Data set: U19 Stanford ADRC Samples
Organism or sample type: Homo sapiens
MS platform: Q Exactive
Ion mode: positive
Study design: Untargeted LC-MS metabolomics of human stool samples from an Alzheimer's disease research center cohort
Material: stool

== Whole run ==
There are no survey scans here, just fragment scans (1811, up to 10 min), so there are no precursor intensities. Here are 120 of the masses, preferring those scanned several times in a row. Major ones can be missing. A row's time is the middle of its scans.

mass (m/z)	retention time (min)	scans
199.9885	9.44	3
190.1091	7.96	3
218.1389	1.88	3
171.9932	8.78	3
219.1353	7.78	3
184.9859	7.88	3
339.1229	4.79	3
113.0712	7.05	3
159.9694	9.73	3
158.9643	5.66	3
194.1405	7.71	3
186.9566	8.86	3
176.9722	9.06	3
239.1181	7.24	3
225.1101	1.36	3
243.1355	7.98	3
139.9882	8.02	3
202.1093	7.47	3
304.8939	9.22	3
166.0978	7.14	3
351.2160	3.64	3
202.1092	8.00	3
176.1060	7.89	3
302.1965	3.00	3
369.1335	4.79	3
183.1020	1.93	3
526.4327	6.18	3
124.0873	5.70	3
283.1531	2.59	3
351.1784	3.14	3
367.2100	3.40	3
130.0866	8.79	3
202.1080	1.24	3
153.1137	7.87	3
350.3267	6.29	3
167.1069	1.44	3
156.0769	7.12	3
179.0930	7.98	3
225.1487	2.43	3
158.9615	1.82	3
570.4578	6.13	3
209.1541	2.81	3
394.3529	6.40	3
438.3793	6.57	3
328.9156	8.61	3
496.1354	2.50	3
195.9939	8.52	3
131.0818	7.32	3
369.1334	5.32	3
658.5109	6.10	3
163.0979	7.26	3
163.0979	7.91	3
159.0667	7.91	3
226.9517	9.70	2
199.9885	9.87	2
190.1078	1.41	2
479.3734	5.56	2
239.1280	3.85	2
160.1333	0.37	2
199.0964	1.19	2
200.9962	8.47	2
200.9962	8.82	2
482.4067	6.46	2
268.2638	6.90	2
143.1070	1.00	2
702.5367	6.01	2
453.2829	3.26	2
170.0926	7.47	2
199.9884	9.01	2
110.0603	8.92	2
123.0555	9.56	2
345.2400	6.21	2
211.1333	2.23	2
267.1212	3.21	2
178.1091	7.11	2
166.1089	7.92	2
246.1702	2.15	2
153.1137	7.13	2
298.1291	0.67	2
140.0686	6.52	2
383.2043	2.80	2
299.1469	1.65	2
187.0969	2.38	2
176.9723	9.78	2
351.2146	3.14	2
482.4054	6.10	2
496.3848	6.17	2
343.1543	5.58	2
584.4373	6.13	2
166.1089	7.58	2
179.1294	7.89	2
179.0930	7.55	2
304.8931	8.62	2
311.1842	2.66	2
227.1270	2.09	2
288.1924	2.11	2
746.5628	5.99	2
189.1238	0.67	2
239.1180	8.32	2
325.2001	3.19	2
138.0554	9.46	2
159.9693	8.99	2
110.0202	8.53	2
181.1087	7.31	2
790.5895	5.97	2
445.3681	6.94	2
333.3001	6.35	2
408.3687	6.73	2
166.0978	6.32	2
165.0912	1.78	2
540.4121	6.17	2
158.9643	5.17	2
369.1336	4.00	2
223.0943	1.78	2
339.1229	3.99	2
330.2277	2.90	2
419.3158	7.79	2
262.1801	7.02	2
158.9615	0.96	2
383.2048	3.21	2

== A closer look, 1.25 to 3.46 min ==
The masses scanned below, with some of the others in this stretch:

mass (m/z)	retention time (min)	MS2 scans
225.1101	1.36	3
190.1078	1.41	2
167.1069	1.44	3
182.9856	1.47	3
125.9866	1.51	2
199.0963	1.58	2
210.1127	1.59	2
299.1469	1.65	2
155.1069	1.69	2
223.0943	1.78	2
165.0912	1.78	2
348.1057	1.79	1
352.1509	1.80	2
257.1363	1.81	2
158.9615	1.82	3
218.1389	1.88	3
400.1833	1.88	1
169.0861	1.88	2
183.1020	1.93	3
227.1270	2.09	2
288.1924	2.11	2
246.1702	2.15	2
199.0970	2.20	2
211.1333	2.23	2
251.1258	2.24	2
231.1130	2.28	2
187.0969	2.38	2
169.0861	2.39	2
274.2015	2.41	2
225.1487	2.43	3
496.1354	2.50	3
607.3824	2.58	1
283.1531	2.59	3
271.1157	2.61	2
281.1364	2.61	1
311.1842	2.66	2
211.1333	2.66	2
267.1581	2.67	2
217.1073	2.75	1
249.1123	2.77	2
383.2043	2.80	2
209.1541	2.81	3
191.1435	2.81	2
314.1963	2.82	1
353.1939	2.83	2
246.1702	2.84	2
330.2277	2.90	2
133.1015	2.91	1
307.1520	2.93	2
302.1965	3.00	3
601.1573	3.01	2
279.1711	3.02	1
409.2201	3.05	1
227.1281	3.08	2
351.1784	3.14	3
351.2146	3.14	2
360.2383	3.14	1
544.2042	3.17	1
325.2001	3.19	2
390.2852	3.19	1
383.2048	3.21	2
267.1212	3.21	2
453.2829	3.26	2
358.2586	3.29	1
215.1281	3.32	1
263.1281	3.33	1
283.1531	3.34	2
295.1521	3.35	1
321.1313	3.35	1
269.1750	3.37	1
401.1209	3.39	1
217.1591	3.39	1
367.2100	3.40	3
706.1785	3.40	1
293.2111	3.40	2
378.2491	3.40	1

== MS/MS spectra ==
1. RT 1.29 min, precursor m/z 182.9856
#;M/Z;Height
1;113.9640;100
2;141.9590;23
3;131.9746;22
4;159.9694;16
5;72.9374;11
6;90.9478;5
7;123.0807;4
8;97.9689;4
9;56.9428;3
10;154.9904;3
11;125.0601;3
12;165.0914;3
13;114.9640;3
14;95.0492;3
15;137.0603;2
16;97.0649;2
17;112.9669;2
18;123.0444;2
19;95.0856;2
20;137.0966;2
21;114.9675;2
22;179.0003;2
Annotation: Likely inorganic or metal-containing ion.

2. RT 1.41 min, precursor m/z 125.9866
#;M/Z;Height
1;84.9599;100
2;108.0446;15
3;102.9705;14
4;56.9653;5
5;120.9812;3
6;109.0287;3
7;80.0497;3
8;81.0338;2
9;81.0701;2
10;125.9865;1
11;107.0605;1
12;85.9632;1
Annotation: Probably not a sample metabolite as such: calcium adduct ion, CaC3H4NO2+.

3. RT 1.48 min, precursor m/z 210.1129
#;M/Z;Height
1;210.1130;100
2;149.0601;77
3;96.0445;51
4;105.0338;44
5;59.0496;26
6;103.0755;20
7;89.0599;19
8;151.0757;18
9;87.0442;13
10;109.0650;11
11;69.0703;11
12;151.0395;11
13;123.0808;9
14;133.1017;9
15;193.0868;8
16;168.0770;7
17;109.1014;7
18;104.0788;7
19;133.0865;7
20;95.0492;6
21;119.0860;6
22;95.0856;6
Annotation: The ion is C11H16NO3+. A better scan would help confirm this.
Peak assignments:
- 59.0496 = C3H7O+
- 69.0703 = C5H9+
- 87.0442 = C4H7O2+
- 95.0492 = C6H7O+
- 95.0856 = C7H11+
- 96.0445 = C5H6NO+
- 103.0755 = C5H11O2+
- 105.0338 = C7H5O+
- 109.0650 = C7H9O+
- 109.1014 = C8H13+
- 119.0860 = C9H11+ loss of C2H5NO3
- 123.0808 = C8H11O+ loss of C3H5NO2
- 133.1017 = C10H13+ loss of CH3NO3
- 149.0601 = C9H9O2+ loss of C2H7NO
- 151.0395 = C8H7O3+ loss of C3H9N
- 151.0757 = C9H11O2+ loss of C2H5NO
- 193.0868 = C11H13O3+ loss of NH3
- 210.1130 = precursor

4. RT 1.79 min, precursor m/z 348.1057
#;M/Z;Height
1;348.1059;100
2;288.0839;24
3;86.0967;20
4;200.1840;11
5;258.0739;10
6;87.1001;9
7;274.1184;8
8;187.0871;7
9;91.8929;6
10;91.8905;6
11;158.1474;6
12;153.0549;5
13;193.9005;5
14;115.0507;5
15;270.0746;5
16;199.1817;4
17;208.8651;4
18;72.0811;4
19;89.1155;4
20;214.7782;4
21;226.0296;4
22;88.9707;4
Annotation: Tentative composition C15H19NNaO7+. A better scan would help confirm this.

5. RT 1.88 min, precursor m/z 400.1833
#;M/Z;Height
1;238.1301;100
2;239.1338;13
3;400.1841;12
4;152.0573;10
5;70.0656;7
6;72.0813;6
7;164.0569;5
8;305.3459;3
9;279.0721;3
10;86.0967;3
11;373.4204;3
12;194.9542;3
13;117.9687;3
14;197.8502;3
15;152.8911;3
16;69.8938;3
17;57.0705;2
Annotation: Tentative composition C16H26N5O7+.
Peak assignments:
- 70.0656 = C4H8N+
- 72.0813 = C4H10N+
- 152.0573 = C5H6N5O+
- 164.0569 = C6H6N5O+
- 238.1301 = C10H16N5O2+
- 400.1841 = precursor

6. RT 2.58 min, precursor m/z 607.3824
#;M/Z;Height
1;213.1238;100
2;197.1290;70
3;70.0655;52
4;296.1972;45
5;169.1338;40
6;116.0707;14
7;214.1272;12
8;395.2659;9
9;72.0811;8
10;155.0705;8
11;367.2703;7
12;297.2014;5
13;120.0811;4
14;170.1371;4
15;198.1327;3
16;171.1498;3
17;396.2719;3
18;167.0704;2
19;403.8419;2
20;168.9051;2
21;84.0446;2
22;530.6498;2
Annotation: Tentatively CC(C)C(NC(=O)C1CCCN1)C(=O)NC(C(=O)NC(C(=O)N1CCCC1C(=O)N1CCCC1C(=O)O)C(C)C)C(C)C or a related isomer (C30H50N6O7, [M+H]+). Class: Polypeptides.
Peak assignments:
- 70.0655 = C4H8N+
- 72.0811 = C4H10N+
- 116.0707 = C5H10NO2+
- 155.0705 = C8H11O3+
- 169.1338 = C9H17N2O+
- 197.1290 = C10H17N2O2+
- 213.1238 = C10H17N2O3+
- 296.1972 = C15H26N3O3+
- 395.2659 = C20H35N4O4+

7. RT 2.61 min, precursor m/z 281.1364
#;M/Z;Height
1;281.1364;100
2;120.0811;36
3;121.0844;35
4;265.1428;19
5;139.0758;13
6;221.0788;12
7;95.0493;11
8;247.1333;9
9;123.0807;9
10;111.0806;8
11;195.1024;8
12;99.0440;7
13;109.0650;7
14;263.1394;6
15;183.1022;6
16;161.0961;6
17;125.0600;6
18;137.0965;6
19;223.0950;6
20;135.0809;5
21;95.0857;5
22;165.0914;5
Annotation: Fragments with one fitting formula: 139.0758 C8H11O2+, 137.0965 C9H13O+, 125.0600 C7H9O2+, 123.0807 C8H11O+, 120.0811 C8H10N+, 111.0806 C7H11O+, 109.0650 C7H9O+, 99.0440 C5H7O2+, 95.0857 C7H11+, 95.0493 C6H7O+.

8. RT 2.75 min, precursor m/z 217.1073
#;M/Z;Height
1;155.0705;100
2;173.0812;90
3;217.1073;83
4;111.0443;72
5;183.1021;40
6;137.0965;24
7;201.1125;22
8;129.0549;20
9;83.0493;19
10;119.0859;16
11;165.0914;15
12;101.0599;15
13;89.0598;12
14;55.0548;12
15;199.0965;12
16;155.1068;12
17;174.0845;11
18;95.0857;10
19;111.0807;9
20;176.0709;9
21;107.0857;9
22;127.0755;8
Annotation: Tentative composition C10H17O5+.
Peak assignments:
- 55.0548 = C4H7+
- 83.0493 = C5H7O+
- 89.0598 = C4H9O2+
- 95.0857 = C7H11+
- 101.0599 = C5H9O2+
- 107.0857 = C8H11+
- 111.0443 = C6H7O2+
- 111.0807 = C7H11O+
- 119.0859 = C9H11+
- 127.0755 = C7H11O2+ loss of C3H6O3
- 129.0549 = C6H9O3+ loss of C4H8O2
- 137.0965 = C9H13O+ loss of CH4O4
- 155.0705 = C8H11O3+ loss of C2H6O2
- 155.1068 = C9H15O2+ loss of CH2O3
- 173.0812 = C8H13O4+ loss of C2H4O
- 199.0965 = C10H15O4+ loss of H2O
- 217.1073 = precursor

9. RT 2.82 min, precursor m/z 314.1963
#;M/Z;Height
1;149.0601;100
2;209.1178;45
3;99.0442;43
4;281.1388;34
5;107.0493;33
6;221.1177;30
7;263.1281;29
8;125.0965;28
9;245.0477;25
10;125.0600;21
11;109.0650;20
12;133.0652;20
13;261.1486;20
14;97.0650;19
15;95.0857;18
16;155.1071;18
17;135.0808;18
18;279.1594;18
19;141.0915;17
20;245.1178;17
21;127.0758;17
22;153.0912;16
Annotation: Tentative composition C16H28NO5+.
Peak assignments:
- 95.0857 = C7H11+
- 97.0650 = C6H9O+
- 99.0442 = C5H7O2+
- 107.0493 = C7H7O+
- 109.0650 = C7H9O+
- 125.0600 = C7H9O2+
- 125.0965 = C8H13O+
- 127.0758 = C7H11O2+
- 133.0652 = C9H9O+
- 135.0808 = C9H11O+
- 141.0915 = C8H13O2+
- 149.0601 = C9H9O2+
- 153.0912 = C9H13O2+
- 155.1071 = C9H15O2+
- 209.1178 = C12H17O3+
- 221.1177 = C13H17O3+
- 261.1486 = C16H21O3+ loss of 2 H2O + NH3
- 279.1594 = C16H23O4+ loss of H2O + NH3

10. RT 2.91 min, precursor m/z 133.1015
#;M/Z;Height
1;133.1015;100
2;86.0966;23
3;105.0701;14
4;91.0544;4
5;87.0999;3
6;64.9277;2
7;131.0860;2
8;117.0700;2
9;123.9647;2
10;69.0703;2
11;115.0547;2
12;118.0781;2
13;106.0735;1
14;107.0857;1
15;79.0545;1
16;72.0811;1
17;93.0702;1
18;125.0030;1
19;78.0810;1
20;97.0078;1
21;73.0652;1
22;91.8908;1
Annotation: Losses from the precursor: C2H4 to 105.0701, C3H6 to 91.0544. Fragments with one fitting formula: 131.0860 C10H11+, 117.0700 C9H9+, 107.0857 C8H11+, 105.0701 C8H9+, 93.0702 C7H9+, 91.0544 C7H7+, 79.0545 C6H7+.

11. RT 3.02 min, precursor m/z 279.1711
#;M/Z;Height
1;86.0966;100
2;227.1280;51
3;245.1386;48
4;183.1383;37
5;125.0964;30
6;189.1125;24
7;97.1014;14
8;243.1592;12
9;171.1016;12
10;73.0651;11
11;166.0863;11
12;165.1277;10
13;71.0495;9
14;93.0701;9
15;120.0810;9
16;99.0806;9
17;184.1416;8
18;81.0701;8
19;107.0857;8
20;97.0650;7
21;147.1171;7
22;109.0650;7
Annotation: Ion C15H23N2O3+, likely [M+H]+ of C15H22N2O3; structure open. Class: Carboxylic acids and derivatives. A better scan would help confirm this.
Peak assignments:
- 71.0495 = C4H7O+
- 73.0651 = C4H9O+
- 81.0701 = C6H9+
- 86.0966 = C5H12N+
- 93.0701 = C7H9+
- 97.0650 = C6H9O+
- 97.1014 = C7H13+
- 99.0806 = C6H11O+
- 107.0857 = C8H11+
- 109.0650 = C7H9O+
- 120.0810 = C8H10N+
- 125.0964 = C8H13O+
- 147.1171 = C11H15+
- 165.1277 = C11H17O+
- 166.0863 = C9H12NO2+
- 171.1016 = C9H15O3+
- 183.1383 = C11H19O2+ loss of C4H4N2O

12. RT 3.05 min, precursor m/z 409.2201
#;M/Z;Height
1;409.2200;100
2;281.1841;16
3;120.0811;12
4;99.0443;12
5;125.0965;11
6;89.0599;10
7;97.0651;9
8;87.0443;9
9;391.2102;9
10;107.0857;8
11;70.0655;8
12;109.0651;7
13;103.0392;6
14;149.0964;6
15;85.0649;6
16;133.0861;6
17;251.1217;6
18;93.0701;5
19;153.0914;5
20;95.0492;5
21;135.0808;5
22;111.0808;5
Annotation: Losses from the precursor: H2O to 391.2102. Fragments with one fitting formula: 153.0914 C9H13O2+, 149.0964 C10H13O+, 135.0808 C9H11O+, 133.0861 C6H13O3+, 125.0965 C8H13O+, 120.0811 C8H10N+, 111.0808 C7H11O+, 109.0651 C7H9O+, 107.0857 C8H11+, 103.0392 C4H7O3+, 99.0443 C5H7O2+, 97.0651 C6H9O+, 95.0492 C6H7O+, 93.0701 C7H9+, 89.0599 C4H9O2+, 87.0443 C4H7O2+, 85.0649 C5H9O+, 70.0655 C4H8N+.

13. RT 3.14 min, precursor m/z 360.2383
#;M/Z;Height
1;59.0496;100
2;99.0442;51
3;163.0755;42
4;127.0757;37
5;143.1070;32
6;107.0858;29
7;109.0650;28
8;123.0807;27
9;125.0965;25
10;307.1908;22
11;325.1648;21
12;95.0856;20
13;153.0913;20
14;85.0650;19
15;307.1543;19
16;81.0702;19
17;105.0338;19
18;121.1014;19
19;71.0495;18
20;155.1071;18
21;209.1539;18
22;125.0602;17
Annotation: Ion C18H34NO6+, likely [M+NH4]+ of C18H30O6; structure open.
Peak assignments:
- 59.0496 = C3H7O+
- 71.0495 = C4H7O+
- 81.0702 = C6H9+
- 85.0650 = C5H9O+
- 95.0856 = C7H11+
- 99.0442 = C5H7O2+
- 105.0338 = C7H5O+
- 107.0858 = C8H11+
- 109.0650 = C7H9O+
- 121.1014 = C9H13+
- 123.0807 = C8H11O+
- 125.0602 = C7H9O2+
- 125.0965 = C8H13O+
- 127.0757 = C7H11O2+
- 143.1070 = C8H15O2+
- 153.0913 = C9H13O2+
- 155.1071 = C9H15O2+
- 163.0755 = C10H11O2+
- 209.1539 = C13H21O2+
- 307.1908 = C18H27O4+ loss of 2 H2O + NH3

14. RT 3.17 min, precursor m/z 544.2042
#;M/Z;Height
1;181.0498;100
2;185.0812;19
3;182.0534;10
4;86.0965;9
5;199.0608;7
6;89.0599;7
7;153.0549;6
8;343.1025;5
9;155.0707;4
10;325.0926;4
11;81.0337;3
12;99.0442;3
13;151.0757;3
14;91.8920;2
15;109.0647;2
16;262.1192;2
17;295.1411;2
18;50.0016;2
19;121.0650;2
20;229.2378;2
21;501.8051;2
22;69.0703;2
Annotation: Tentatively COc1cc(C(=O)OCC2OC(Oc3cc(OC)c(OC)c(OC)c3)C(O)C(O)C2O)cc(OC)c1O or a related isomer (C24H30O13, [M+NH4]+). Class: Tannins.
Structure candidates for C24H30O13 [M+NH4]+, most likely first:
- COc1cc(C(=O)OCC2OC(Oc3cc(OC)c(OC)c(OC)c3)C(O)C(O)C2O)cc(OC)c1O (0.38)
- none of these (0.62)
Peak assignments:
- 89.0599 = C4H9O2+
- 153.0549 = C8H9O3+
- 155.0707 = C8H11O3+
- 181.0498 = C9H9O4+
- 185.0812 = C9H13O4+
- 199.0608 = C9H11O5+
- 343.1025 = C15H19O9+

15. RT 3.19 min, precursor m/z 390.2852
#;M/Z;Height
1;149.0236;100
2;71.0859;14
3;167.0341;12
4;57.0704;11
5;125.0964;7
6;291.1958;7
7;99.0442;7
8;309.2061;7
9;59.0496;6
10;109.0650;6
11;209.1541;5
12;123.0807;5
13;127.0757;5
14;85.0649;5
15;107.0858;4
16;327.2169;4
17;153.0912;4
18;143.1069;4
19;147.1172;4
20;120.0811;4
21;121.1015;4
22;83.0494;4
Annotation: The ion is C20H40NO6+.
Peak assignments:
- 57.0704 = C4H9+
- 59.0496 = C3H7O+
- 71.0859 = C5H11+
- 85.0649 = C5H9O+
- 99.0442 = C5H7O2+
- 107.0858 = C8H11+
- 109.0650 = C7H9O+
- 123.0807 = C8H11O+
- 125.0964 = C8H13O+
- 127.0757 = C7H11O2+
- 143.1069 = C8H15O2+
- 149.0236 = C8H5O3+
- 153.0912 = C9H13O2+
- 167.0341 = C8H7O4+
- 209.1541 = C13H21O2+
- 291.1958 = C18H27O3+
- 309.2061 = C18H29O4+
- 327.2169 = C18H31O5+

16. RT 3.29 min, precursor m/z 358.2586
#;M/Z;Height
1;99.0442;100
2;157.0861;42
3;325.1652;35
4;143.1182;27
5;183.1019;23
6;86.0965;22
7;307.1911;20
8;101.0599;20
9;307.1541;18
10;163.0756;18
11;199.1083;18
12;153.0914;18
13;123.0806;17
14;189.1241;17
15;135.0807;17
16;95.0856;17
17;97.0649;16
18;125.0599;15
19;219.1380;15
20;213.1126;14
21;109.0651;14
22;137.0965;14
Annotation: Fragments with one fitting formula: 157.0861 C8H13O3+, 153.0914 C9H13O2+, 143.1182 C7H15N2O+, 137.0965 C9H13O+, 135.0807 C9H11O+, 125.0599 C7H9O2+, 123.0806 C8H11O+, 109.0651 C7H9O+, 101.0599 C5H9O2+, 99.0442 C5H7O2+, 97.0649 C6H9O+, 95.0856 C7H11+, 86.0965 C5H12N+.

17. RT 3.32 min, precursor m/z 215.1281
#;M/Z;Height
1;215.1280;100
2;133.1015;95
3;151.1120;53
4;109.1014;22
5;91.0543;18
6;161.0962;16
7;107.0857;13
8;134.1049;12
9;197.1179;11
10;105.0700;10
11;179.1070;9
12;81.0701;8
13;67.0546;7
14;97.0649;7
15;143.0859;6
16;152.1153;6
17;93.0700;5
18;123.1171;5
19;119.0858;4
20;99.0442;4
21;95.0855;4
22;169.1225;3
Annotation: The ion is C11H19O4+.
Peak assignments:
- 67.0546 = C5H7+
- 81.0701 = C6H9+
- 91.0543 = C7H7+
- 93.0700 = C7H9+
- 97.0649 = C6H9O+
- 99.0442 = C5H7O2+
- 105.0700 = C8H9+
- 107.0857 = C8H11+
- 109.1014 = C8H13+
- 119.0858 = C9H11+
- 123.1171 = C9H15+ loss of C2H4O4
- 133.1015 = C10H13+
- 143.0859 = C11H11+
- 151.1120 = C10H15O+ loss of CH2O2 + H2O
- 161.0962 = C11H13O+ loss of 3 H2O
- 179.1070 = C11H15O2+ loss of 2 H2O
- 197.1179 = C11H17O3+ loss of H2O
- 215.1280 = precursor

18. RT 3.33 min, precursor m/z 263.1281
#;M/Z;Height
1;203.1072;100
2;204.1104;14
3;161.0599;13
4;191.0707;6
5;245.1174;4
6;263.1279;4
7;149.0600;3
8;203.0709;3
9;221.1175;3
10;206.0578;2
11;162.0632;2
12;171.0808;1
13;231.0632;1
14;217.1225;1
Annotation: The ion is C15H19O4+.
Peak assignments:
- 161.0599 = C10H9O2+
- 191.0707 = C11H11O3+ loss of C4H8O
- 203.1072 = C13H15O2+ loss of C2H4O2
- 245.1174 = C15H17O3+ loss of H2O
- 263.1279 = precursor

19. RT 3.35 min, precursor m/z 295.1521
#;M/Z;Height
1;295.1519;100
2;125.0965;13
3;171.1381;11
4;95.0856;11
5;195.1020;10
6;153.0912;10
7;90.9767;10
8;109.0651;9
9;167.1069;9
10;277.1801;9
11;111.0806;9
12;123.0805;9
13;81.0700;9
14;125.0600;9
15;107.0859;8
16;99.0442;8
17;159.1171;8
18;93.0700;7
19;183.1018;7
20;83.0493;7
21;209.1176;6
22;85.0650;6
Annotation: The ion is C14H24NaO5+. Another ion of the same compound would help confirm this.
Peak assignments:
- 81.0700 = C6H9+
- 83.0493 = C5H7O+
- 85.0650 = C5H9O+
- 93.0700 = C7H9+
- 95.0856 = C7H11+
- 99.0442 = C5H7O2+
- 107.0859 = C8H11+
- 109.0651 = C7H9O+
- 111.0806 = C7H11O+
- 123.0805 = C8H11O+
- 125.0600 = C7H9O2+
- 125.0965 = C8H13O+
- 153.0912 = C9H13O2+
- 159.1171 = C12H15+
- 167.1069 = C10H15O2+
- 171.1381 = C10H19O2+
- 183.1018 = C10H15O3+
- 195.1020 = C11H15O3+
- 209.1176 = C12H17O3+
- 295.1519 = precursor

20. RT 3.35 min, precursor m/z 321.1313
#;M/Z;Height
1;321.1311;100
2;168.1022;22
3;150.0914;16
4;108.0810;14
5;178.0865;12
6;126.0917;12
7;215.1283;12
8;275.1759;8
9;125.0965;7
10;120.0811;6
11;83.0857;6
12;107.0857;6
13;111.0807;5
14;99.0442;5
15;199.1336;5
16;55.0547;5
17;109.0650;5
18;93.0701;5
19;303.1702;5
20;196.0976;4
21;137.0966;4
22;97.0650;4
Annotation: Fragments with one fitting formula: 168.1022 C9H14NO2+, 150.0914 C9H12NO+, 137.0966 C9H13O+, 126.0917 C7H12NO+, 125.0965 C8H13O+, 120.0811 C8H10N+, 111.0807 C7H11O+, 109.0650 C7H9O+, 108.0810 C7H10N+, 107.0857 C8H11+, 99.0442 C5H7O2+, 97.0650 C6H9O+, 93.0701 C7H9+, 83.0857 C6H11+, 55.0547 C4H7+.

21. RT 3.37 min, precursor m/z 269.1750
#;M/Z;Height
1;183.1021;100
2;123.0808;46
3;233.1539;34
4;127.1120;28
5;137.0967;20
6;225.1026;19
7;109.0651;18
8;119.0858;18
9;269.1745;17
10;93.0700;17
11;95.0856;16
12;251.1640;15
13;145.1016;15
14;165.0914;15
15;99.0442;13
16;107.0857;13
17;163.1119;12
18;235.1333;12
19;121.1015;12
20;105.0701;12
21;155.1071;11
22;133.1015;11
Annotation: The ion is C15H25O4+.
Peak assignments:
- 93.0700 = C7H9+
- 95.0856 = C7H11+
- 99.0442 = C5H7O2+
- 105.0701 = C8H9+
- 107.0857 = C8H11+
- 109.0651 = C7H9O+
- 119.0858 = C9H11+
- 121.1015 = C9H13+
- 123.0808 = C8H11O+
- 127.1120 = C8H15O+
- 133.1015 = C10H13+
- 137.0967 = C9H13O+
- 145.1016 = C11H13+
- 155.1071 = C9H15O2+
- 163.1119 = C11H15O+
- 165.0914 = C10H13O2+
- 183.1021 = C10H15O3+ loss of C5H10O
- 233.1539 = C15H21O2+ loss of 2 H2O
- 235.1333 = C14H19O3+
- 251.1640 = C15H23O3+ loss of H2O
- 269.1745 = precursor

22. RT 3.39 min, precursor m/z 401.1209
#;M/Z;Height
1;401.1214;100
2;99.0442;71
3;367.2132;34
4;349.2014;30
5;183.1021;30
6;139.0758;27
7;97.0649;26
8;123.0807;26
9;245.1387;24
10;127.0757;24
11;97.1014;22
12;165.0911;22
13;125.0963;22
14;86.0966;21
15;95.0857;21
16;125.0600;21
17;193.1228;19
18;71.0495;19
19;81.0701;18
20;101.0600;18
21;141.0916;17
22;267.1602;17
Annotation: Fragments with one fitting formula: 141.0916 C8H13O2+, 139.0758 C8H11O2+, 127.0757 C7H11O2+, 125.0963 C8H13O+, 125.0600 C7H9O2+, 123.0807 C8H11O+, 101.0600 C5H9O2+, 99.0442 C5H7O2+, 97.1014 C7H13+, 97.0649 C6H9O+, 95.0857 C7H11+, 86.0966 C5H12N+, 81.0701 C6H9+, 71.0495 C4H7O+.

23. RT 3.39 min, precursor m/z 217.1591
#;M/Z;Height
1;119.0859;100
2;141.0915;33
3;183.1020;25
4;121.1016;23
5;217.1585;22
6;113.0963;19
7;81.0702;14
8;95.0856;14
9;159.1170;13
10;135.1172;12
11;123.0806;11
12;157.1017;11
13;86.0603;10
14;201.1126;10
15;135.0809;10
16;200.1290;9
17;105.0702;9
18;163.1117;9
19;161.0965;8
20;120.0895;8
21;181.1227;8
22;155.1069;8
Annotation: Tentative composition C15H21O+.
Structure candidates for C15H20O [M+H]+, most likely first:
- Atractylon, C=C1CCCC2(C)Cc3occ(C)c3CC12 (0.21)
- 4-methyl-2-(2-methyl-6-methylideneocta-2,7-dienyl)furan, C=CC(=C)CCC=C(C)Cc1cc(C)co1 (0.08)
- 2-(2,6-dimethylocta-2,5,7-trienyl)-4-methylfuran, C=CC(C)=CCC=C(C)Cc1cc(C)co1 (0.08)
- none of these (0.63)
Peak assignments:
- 81.0702 = C6H9+
- 95.0856 = C7H11+
- 105.0702 = C8H9+
- 113.0963 = C7H13O+
- 119.0859 = C9H11+ loss of C6H10O
- 121.1016 = C9H13+ loss of C6H8O
- 123.0806 = C8H11O+ loss of C7H10
- 135.0809 = C9H11O+ loss of C6H10
- 135.1172 = C10H15+ loss of C5H6O
- 157.1017 = C12H13+ loss of C3H8O
- 159.1170 = C12H15+ loss of C3H6O
- 161.0965 = C11H13O+ loss of C4H8
- 163.1117 = C11H15O+ loss of C4H6
- 217.1585 = precursor

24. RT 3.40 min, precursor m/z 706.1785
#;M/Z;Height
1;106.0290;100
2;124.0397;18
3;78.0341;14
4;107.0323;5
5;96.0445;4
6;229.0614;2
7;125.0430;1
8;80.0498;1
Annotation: Tentative composition C36H28N5O11+. Class: Carboxylic acids and derivatives.
Peak assignments:
- 78.0341 = C5H4N+
- 96.0445 = C5H6NO+
- 106.0290 = C6H4NO+
- 124.0397 = C6H6NO2+

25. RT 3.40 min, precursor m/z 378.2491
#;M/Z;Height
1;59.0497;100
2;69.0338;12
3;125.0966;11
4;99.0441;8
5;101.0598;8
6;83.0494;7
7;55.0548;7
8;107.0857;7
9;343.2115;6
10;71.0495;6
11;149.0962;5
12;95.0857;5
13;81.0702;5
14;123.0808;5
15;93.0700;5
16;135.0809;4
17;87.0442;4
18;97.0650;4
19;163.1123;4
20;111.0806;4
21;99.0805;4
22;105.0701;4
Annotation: Ion C18H36NO7+, likely [M+NH4]+ of C18H32O7; structure open.
Peak assignments:
- 55.0548 = C4H7+
- 59.0497 = C3H7O+
- 69.0338 = C4H5O+
- 71.0495 = C4H7O+
- 81.0702 = C6H9+
- 83.0494 = C5H7O+
- 87.0442 = C4H7O2+
- 93.0700 = C7H9+
- 95.0857 = C7H11+
- 97.0650 = C6H9O+
- 99.0441 = C5H7O2+
- 101.0598 = C5H9O2+
- 107.0857 = C8H11+
- 111.0806 = C7H11O+
- 123.0808 = C8H11O+
- 125.0966 = C8H13O+
- 135.0809 = C9H11O+
- 149.0962 = C10H13O+
- 163.1123 = C11H15O+
- 343.2115 = C18H31O6+ loss of H2O + NH3

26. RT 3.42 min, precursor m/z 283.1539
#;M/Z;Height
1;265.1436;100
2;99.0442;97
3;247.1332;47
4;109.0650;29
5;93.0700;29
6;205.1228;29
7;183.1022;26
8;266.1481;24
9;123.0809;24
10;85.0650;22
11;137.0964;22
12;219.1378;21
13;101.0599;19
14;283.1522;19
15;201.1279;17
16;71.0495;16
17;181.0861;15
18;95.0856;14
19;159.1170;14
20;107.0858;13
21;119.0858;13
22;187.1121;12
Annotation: The ion is C15H23O5+. Another ion of the same compound would help confirm this.
Peak assignments:
- 71.0495 = C4H7O+
- 85.0650 = C5H9O+
- 93.0700 = C7H9+
- 95.0856 = C7H11+
- 99.0442 = C5H7O2+
- 101.0599 = C5H9O2+
- 107.0858 = C8H11+
- 109.0650 = C7H9O+
- 119.0858 = C9H11+
- 123.0809 = C8H11O+
- 137.0964 = C9H13O+
- 159.1170 = C12H15+
- 181.0861 = C10H13O3+
- 183.1022 = C10H15O3+
- 187.1121 = C13H15O+
- 201.1279 = C14H17O+
- 205.1228 = C13H17O2+ loss of C2H6O3
- 219.1378 = C14H19O2+ loss of CH2O2 + H2O
- 247.1332 = C15H19O3+ loss of 2 H2O
- 265.1436 = C15H21O4+ loss of H2O
- 283.1522 = precursor

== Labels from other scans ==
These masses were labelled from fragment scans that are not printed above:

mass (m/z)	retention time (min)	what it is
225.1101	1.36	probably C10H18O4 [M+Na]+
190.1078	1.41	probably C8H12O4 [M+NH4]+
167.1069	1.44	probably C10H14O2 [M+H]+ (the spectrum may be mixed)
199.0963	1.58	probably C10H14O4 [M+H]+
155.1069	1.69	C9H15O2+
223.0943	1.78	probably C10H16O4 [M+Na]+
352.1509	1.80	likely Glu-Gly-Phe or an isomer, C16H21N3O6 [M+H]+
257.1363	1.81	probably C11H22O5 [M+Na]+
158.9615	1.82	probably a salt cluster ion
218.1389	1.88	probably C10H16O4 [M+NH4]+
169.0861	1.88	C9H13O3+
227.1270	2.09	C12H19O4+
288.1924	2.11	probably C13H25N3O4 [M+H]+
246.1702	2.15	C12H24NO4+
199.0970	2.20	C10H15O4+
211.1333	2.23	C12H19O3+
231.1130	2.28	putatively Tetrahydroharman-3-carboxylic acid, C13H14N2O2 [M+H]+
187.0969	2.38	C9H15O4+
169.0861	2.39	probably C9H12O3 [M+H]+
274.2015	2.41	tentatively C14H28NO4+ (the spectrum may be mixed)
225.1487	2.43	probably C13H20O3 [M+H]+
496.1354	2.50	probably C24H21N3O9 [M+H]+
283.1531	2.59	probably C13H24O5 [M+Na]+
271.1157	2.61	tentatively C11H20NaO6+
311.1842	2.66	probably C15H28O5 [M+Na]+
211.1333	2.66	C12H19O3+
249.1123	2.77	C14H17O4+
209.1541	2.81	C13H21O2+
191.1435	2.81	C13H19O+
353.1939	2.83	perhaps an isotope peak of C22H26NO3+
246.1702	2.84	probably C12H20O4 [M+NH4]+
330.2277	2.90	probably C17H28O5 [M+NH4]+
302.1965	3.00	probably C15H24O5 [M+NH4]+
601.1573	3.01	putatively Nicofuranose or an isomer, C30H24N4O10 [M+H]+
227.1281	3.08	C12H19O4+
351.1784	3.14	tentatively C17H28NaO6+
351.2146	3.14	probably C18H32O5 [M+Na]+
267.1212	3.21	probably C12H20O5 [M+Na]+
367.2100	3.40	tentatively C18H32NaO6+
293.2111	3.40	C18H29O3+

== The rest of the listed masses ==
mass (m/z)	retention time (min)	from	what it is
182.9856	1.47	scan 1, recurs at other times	probably an inorganic or metal-containing ion (perhaps background, or a peak's tail)
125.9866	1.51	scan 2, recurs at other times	probably a calcium adduct ion (perhaps background, or a peak's tail)
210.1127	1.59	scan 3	probably C11H16NO3+
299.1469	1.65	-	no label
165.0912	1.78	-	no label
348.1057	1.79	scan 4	tentatively C15H19NNaO7+
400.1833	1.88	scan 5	tentatively C16H26N5O7+
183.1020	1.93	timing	probably [M+H-H2O]+ of the molecule that gives 218.1389 (C10H16O4)
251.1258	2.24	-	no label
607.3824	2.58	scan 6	tentatively CC(C)C(NC(=O)C1CCCN1)C(=O)NC(C(=O)NC(C(=O)N1CCCC1C(=O)N1CCCC1C(=O)O)C(C)C)C(C)C or an isomer, C30H50N6O7 [M+H]+
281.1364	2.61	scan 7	no label
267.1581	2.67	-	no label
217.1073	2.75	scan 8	tentatively C10H17O5+
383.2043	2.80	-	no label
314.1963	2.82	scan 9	tentatively C16H28NO5+
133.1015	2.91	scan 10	no label
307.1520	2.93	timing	probably [M+Na]+ of the molecule that gives 302.1965 (C15H24O5)
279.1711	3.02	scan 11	probably C15H22N2O3 [M+H]+
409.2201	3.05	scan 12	no label
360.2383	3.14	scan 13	probably C18H30O6 [M+NH4]+
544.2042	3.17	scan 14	tentatively COc1cc(C(=O)OCC2OC(Oc3cc(OC)c(OC)c(OC)c3)C(O)C(O)C2O)cc(OC)c1O or an isomer, C24H30O13 [M+NH4]+
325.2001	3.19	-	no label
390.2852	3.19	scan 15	C20H40NO6+
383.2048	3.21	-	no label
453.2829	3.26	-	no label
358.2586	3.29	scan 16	no label
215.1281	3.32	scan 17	C11H19O4+
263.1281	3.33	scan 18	C15H19O4+
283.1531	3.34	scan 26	probably C15H23O5+
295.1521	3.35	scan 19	probably C14H24NaO5+
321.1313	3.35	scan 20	no label
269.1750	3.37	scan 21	C15H25O4+
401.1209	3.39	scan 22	no label
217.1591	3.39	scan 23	tentatively C15H21O+
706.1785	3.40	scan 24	tentatively C36H28N5O11+
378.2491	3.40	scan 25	probably C18H32O7 [M+NH4]+

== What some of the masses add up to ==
- At 1.88 min, 2 masses probably come from one molecule, C10H16O4: 218.1389 [M+NH4]+ and 183.1020 [M+H-H2O]+.
- At 3.00 min, 2 masses probably come from one molecule, C15H24O5: 302.1965 [M+NH4]+ and 307.1520 [M+Na]+.